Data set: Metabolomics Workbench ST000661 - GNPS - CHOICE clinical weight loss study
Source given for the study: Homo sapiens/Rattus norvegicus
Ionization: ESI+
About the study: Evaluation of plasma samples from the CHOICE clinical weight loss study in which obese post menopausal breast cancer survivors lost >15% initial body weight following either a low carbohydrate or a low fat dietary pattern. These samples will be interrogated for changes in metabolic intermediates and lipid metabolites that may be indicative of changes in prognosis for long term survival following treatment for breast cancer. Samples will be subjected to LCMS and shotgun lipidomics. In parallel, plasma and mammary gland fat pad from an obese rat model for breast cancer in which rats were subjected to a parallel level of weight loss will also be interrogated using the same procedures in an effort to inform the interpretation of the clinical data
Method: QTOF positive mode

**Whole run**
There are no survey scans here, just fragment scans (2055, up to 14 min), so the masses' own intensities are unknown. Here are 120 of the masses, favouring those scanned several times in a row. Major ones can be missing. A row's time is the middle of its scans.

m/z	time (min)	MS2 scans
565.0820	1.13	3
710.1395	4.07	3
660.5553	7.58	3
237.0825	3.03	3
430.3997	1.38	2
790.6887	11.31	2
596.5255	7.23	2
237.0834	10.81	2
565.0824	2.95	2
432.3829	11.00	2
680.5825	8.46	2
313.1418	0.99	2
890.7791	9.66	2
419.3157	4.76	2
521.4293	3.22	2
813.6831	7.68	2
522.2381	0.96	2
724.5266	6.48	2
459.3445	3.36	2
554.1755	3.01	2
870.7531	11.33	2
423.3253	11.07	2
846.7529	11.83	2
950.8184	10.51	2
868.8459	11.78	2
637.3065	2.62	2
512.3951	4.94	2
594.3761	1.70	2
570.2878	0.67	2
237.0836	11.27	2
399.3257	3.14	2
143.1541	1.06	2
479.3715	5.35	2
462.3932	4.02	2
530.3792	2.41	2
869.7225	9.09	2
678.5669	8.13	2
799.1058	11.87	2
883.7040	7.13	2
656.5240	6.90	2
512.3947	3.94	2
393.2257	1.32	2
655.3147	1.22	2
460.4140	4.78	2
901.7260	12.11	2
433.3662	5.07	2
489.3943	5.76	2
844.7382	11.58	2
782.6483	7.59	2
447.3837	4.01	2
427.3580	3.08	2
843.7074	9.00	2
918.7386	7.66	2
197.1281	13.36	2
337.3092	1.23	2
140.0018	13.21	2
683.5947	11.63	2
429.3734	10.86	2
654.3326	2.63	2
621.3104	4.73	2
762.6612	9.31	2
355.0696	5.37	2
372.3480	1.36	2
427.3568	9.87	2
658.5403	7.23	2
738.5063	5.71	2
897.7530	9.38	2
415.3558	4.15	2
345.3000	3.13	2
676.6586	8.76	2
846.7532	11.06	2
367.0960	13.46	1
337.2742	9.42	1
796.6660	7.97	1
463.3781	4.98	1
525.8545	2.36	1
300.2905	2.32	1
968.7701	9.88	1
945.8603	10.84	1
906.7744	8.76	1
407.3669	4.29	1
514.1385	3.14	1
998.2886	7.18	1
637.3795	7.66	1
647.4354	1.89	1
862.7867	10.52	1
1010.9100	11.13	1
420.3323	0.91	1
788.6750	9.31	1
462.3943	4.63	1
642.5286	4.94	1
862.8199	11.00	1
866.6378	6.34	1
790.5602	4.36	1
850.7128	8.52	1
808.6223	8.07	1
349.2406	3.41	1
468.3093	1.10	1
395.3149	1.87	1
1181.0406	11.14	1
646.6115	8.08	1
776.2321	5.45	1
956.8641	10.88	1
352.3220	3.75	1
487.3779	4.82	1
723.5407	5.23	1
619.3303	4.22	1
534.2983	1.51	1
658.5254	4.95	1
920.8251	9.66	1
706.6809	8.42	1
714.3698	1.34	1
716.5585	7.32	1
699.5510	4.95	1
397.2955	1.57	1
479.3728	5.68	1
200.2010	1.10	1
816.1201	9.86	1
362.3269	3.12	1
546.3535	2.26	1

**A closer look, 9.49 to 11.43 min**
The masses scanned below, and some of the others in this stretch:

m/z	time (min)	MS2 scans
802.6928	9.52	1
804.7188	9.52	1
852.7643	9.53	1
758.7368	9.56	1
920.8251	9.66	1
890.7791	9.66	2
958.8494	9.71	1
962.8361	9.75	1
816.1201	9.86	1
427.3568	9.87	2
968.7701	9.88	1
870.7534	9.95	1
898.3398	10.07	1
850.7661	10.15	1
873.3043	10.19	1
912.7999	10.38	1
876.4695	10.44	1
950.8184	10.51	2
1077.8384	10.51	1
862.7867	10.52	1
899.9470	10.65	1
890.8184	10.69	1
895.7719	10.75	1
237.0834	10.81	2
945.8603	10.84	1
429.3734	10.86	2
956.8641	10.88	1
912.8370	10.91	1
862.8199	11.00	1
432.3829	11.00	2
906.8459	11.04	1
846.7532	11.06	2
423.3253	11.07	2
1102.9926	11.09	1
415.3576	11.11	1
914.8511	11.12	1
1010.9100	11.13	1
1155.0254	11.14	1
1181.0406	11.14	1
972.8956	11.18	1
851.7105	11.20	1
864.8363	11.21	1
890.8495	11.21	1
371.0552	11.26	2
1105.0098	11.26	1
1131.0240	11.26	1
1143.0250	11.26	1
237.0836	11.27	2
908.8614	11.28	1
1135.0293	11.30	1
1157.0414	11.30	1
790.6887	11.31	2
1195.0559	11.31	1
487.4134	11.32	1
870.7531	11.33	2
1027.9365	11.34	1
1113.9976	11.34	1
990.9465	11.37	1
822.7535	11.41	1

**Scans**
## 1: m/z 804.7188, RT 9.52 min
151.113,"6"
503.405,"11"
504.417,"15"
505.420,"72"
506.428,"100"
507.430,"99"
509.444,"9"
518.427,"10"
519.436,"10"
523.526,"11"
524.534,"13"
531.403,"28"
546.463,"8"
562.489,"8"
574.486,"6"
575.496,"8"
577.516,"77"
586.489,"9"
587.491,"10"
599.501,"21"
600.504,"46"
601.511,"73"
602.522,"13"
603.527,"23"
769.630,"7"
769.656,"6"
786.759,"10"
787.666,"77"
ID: Ion formula probably C52H95NNaO3+. This ion alone may not settle the call.

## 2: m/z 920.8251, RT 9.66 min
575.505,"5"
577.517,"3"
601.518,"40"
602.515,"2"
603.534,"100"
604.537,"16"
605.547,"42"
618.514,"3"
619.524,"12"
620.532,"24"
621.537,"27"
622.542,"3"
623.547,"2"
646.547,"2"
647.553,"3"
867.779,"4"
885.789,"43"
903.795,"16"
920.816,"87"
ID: Mass differences fit H2O + NH3 to 885.789. No formula scored well. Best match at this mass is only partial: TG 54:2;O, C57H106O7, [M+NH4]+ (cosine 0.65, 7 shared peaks).

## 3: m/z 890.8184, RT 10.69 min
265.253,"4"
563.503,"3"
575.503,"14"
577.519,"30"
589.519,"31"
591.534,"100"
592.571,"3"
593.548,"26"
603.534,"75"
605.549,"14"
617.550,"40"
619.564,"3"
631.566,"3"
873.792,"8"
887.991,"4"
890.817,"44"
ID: [M+NH4]+ of TG 53:2, C56H104O6 (rule-based lipid annotation).
Peak assignments:
265.253 C18H33O+
575.503 C37H67O4+
577.519 C37H69O4+
589.519 C38H69O4+
591.534 C38H71O4+
603.534 C39H71O4+
605.549 C39H73O4+
617.550 C40H73O4+
873.792 C56H105O6+
890.817 C56H108NO6+ (precursor)

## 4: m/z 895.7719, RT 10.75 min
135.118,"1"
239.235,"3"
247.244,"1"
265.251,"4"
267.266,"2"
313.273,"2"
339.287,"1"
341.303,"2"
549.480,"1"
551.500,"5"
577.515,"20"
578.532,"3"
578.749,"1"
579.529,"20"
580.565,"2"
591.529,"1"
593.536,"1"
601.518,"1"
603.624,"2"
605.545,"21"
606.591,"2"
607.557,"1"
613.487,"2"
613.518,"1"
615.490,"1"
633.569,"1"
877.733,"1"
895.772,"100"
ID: Appears at about the same time as scan 3, and the two masses fit one molecule, C56H104O6, as [M+NH4]+ there and [M+Na]+ here. The ion is then C56H104NaO6+.

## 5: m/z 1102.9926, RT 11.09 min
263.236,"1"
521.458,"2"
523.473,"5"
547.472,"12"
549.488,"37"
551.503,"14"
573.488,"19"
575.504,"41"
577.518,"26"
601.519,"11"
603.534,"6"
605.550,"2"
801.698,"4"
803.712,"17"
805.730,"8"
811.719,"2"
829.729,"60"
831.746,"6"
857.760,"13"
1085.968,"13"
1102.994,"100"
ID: Ion formula probably C69H132NO8+.

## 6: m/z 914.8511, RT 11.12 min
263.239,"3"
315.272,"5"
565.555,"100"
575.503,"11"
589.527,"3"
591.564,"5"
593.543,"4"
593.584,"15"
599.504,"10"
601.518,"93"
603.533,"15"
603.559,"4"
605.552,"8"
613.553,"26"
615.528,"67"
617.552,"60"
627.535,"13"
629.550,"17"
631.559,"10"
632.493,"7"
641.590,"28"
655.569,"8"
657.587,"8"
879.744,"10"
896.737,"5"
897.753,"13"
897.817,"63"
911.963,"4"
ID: Ion formula probably C59H112NO5+. This ion alone may not settle the call. (p = 0.52).
Peak assignments:
565.555 C37H73O3+
575.503 C37H67O4+
601.518 C39H69O4+
603.533 C39H71O4+
605.552 C39H73O4+
617.552 C40H73O4+
629.550 C41H73O4+
641.590 C43H77O3+

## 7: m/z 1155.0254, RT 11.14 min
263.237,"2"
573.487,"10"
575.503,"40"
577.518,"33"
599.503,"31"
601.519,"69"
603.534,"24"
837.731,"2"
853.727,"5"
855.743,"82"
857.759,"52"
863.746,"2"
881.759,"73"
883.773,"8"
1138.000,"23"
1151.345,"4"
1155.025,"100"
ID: Likely formula C73H132O8 ([M+NH4]+, ion C73H136NO8+). (p = 0.99).
Peak assignments:
853.727 C55H97O6+
855.743 C55H99O6+
857.759 C55H101O6+
881.759 C57H101O6+
883.773 C57H103O6+
1138.000 C73H133O8+
1155.025 C73H136NO8+ (precursor)
Ranked candidates for C73H132O8 [M+NH4]+:
CCCCCC=CCC=CCCCCCCCC(=O)OCC(COC(=O)CCCCCCCC=CCC=CCCCCC)OC(=O)CCCCCCCC(CCCCCCCCC)OC(=O)CCCCCCCCCCCCCCC (0.22)
CCCCCC=CCC=CCCCCCCCC(=O)OCC(COC(=O)CCCCCCCC=CCC=CCCCCC)OC(=O)CCCCCC(CCCCCCCCCCC)OC(=O)CCCCCCCCCCCCCCC (0.18)
CCCCCC=CCC=CCCCCCCCC(=O)OCC(COC(=O)CCCCCCCC=CCC=CCCCCC)OC(=O)CCCC(CCCCCCCCCCCCC)OC(=O)CCCCCCCCCCCCCCC (0.13)
none of these (0.47)

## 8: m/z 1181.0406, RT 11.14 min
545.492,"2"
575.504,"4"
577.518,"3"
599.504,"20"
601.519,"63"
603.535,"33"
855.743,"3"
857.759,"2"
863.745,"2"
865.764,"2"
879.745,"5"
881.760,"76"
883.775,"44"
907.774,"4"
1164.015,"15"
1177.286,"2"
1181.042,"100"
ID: Ion formula probably C75H138NO8+. (p = 0.65). Likely class: Glycerolipids.
Peak assignments:
879.745 C57H99O6+
881.760 C57H101O6+
883.775 C57H103O6+
907.774 C59H103O6+
1164.015 C75H135O8+
1181.042 C75H138NO8+ (precursor)

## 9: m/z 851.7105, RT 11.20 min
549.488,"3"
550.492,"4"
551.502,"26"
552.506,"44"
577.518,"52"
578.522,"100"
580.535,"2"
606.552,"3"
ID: Ion formula C53H96NaO6+; adduct and structure open. This ion alone may not settle the call.

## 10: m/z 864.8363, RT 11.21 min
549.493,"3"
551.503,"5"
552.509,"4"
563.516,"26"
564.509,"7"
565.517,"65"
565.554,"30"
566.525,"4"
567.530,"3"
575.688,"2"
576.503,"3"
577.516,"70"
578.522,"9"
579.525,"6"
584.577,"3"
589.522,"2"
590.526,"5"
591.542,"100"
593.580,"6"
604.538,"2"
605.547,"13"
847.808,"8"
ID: Ion formula probably C55H110NO5+.

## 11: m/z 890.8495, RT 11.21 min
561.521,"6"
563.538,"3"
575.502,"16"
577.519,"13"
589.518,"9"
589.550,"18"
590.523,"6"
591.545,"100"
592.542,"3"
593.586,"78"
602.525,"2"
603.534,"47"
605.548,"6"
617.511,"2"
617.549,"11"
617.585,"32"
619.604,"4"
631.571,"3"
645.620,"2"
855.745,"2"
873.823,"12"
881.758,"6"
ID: Ion formula C57H112NO5+; adduct and structure open. A better scan would help confirm this.

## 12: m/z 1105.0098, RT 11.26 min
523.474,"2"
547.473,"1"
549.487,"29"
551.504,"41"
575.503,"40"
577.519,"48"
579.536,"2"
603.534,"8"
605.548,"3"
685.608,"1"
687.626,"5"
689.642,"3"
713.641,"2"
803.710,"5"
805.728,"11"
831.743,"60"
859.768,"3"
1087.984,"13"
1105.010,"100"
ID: CCCCCCCCC=CCCCCCCCC(=O)OC(CCCCCCCCC)CCCCCC(=O)OCC(COC(=O)CCCCCCCCCCCCCCC)OC(=O)CCCCCCCCCCCCCCC or a close isomer (C69H130O8, [M+NH4]+).

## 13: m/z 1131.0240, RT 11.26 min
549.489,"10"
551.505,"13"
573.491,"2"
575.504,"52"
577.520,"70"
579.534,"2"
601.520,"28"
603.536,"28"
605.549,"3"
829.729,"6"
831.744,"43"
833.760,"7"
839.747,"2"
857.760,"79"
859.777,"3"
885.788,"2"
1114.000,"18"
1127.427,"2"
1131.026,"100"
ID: Likely formula C71H132O8 ([M+NH4]+, ion C71H136NO8+).

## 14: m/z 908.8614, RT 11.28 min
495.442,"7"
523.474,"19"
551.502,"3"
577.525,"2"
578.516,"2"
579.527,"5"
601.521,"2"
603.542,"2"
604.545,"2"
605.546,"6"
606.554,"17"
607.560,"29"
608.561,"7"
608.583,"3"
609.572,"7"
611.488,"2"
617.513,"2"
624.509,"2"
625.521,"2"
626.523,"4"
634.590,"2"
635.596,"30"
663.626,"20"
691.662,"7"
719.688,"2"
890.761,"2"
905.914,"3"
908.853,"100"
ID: Ion formula C57H114NO6+; adduct and structure open. A better scan would help confirm this.

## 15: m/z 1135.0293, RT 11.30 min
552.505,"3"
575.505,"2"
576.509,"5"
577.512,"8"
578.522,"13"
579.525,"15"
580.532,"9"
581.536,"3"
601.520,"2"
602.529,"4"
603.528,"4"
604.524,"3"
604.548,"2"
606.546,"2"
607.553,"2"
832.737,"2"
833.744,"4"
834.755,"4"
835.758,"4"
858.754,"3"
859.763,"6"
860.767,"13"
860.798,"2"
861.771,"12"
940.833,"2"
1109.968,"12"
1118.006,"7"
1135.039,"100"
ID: Ion formula probably C74H136NO6+.

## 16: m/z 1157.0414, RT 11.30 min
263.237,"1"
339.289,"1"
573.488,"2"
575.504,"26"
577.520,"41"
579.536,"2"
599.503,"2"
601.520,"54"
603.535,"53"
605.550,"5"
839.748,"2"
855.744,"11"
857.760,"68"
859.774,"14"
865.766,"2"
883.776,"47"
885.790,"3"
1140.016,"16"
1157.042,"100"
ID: Likely formula C73H134O8 ([M+NH4]+, ion C73H138NO8+).

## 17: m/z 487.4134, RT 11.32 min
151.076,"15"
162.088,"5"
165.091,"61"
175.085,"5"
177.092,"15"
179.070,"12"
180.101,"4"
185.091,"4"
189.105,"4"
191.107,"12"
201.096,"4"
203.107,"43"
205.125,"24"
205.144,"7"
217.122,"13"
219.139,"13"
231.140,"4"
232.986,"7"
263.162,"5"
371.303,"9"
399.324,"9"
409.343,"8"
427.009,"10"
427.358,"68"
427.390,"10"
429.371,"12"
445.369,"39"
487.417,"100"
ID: Ion formula probably C32H55O3+. (p = 0.80).
Peak assignments:
151.076 C9H11O2+
165.091 C10H13O2+
177.092 C11H13O2+
191.107 C12H15O2+
203.107 C13H15O2+
217.122 C14H17O2+
219.139 C14H19O2+
427.358 C29H47O2+
445.369 C29H49O3+
487.417 C32H55O3+ (precursor)
Ranked candidates for C32H54O3 [M+H]+:
C=CCOCc1c(O)c(C)c(C)c2c1CCC(C)(CCCC(C)CCCC(C)CCCC(C)C)O2 (0.21)
Cc1c(C)c2c(c(C)c1OCC1CO1)CCC(C)(CCCC(C)CCCC(C)CCCC(C)C)O2 (0.19)
Cc1c(C)c2c(c(C)c1O)CC(CC1CO1)C(C)(CCCC(C)CCCC(C)CCCC(C)C)O2 (0.08)
Cc1c(C)c2c(c(C)c1O)CC(OC1CC1)C(C)(CCCC(C)CCCC(C)CCCC(C)C)O2 (0.06)
none of these (0.46)

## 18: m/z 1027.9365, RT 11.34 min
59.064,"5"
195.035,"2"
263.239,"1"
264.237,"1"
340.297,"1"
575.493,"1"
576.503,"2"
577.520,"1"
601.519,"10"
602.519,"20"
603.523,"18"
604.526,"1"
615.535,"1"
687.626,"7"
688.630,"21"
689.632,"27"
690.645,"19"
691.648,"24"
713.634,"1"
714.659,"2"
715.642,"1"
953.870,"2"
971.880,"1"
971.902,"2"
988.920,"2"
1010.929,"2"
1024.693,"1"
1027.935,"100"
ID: Ion formula probably C65H123N2O6+. This ion alone may not settle the call. (p = 0.89).
Peak assignments:
577.520 C37H69O4+
602.519 C38H68NO4+
603.523 C38H69NO4+•
687.626 C40H83N2O6+
689.632 C44H83NO4+•
690.645 C44H84NO4+
714.659 C43H88NO6+
953.870 C61H113N2O5+
971.902 C63H119O6+
1027.935 C65H123N2O6+ (precursor)

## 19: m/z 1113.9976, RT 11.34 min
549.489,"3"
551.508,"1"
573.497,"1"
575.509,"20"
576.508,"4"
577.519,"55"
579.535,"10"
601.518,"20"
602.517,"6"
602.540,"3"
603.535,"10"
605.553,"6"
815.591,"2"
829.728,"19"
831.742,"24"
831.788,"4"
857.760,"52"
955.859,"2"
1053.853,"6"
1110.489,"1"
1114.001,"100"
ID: Appears at about the same time as scan 13, and together they fit one molecule, C71H132O8, as [M+NH4]+ there and [M+H]+ here. That would make the ion C71H133O8+.

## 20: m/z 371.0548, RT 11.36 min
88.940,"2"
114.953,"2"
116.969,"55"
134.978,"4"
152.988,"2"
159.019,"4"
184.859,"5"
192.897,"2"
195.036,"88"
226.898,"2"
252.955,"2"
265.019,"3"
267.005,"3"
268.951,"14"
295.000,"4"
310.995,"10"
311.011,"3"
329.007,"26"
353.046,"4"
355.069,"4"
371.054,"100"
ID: Likely metal adduct ion. (p = 0.78)

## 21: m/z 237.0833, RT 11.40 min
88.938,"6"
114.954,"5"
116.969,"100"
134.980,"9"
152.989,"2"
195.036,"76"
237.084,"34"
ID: Likely inorganic or metal-containing ion. (p = 0.93)

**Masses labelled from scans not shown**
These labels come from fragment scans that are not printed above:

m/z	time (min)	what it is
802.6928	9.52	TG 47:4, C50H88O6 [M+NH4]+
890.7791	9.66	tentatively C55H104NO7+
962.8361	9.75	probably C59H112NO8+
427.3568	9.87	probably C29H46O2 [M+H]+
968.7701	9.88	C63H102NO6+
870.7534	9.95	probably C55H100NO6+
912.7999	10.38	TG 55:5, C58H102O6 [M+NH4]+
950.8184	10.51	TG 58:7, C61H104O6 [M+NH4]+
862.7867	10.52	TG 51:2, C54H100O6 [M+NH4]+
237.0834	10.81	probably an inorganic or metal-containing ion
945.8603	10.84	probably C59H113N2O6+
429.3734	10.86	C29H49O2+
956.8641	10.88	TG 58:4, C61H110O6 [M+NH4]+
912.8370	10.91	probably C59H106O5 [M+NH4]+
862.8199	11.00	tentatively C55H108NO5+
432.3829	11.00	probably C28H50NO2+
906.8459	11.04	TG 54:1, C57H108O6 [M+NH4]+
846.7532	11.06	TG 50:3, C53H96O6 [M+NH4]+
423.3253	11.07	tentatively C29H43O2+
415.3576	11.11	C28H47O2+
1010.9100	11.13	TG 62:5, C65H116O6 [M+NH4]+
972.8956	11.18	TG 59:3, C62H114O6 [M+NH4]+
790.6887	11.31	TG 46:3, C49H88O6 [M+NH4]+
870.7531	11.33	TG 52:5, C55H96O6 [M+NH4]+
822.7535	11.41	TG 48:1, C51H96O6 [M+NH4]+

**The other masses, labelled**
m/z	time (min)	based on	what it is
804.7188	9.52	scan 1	tentatively C52H95NNaO3+
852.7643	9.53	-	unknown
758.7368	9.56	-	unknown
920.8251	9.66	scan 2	unknown
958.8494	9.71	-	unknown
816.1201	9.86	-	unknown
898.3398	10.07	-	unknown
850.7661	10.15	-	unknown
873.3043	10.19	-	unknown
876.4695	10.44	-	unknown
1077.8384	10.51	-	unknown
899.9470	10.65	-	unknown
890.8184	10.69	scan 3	TG 53:2, C56H104O6 [M+NH4]+
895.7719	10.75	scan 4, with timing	probably [M+Na]+ of the molecule that gives 890.8184 (TG 53:2)
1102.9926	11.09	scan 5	tentatively C69H132NO8+
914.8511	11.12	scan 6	tentatively C59H112NO5+
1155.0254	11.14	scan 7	probably C73H132O8 [M+NH4]+
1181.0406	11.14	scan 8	tentatively C75H138NO8+
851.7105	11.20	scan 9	probably C53H96NaO6+
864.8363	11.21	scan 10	tentatively C55H110NO5+
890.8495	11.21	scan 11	probably C57H112NO5+
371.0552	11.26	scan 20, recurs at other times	probably a metal adduct ion (perhaps background, or a peak's tail)
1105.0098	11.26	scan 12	likely CCCCCCCCC=CCCCCCCCC(=O)OC(CCCCCCCCC)CCCCCC(=O)OCC(COC(=O)CCCCCCCCCCCCCCC)OC(=O)CCCCCCCCCCCCCCC or an isomer, C69H130O8 [M+NH4]+
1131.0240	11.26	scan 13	probably C71H132O8 [M+NH4]+
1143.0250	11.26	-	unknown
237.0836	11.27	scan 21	probably an inorganic or metal-containing ion
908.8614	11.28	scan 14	probably C57H114NO6+
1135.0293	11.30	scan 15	tentatively C74H136NO6+
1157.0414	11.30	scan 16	probably C73H134O8 [M+NH4]+
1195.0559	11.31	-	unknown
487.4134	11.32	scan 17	tentatively C32H55O3+
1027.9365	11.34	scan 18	tentatively C65H123N2O6+
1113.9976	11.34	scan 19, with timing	probably [M+H]+ of the molecule that gives 1131.0240 (C71H132O8)
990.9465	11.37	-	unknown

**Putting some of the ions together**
- At 10.69 min, 2 masses probably come from one molecule, TG 53:2 (C56H104O6): 890.8184 [M+NH4]+ and 895.7719 [M+Na]+.
- At 11.26 min, 2 masses probably come from one molecule, C71H132O8: 1131.0240 [M+NH4]+ and 1113.9976 [M+H]+.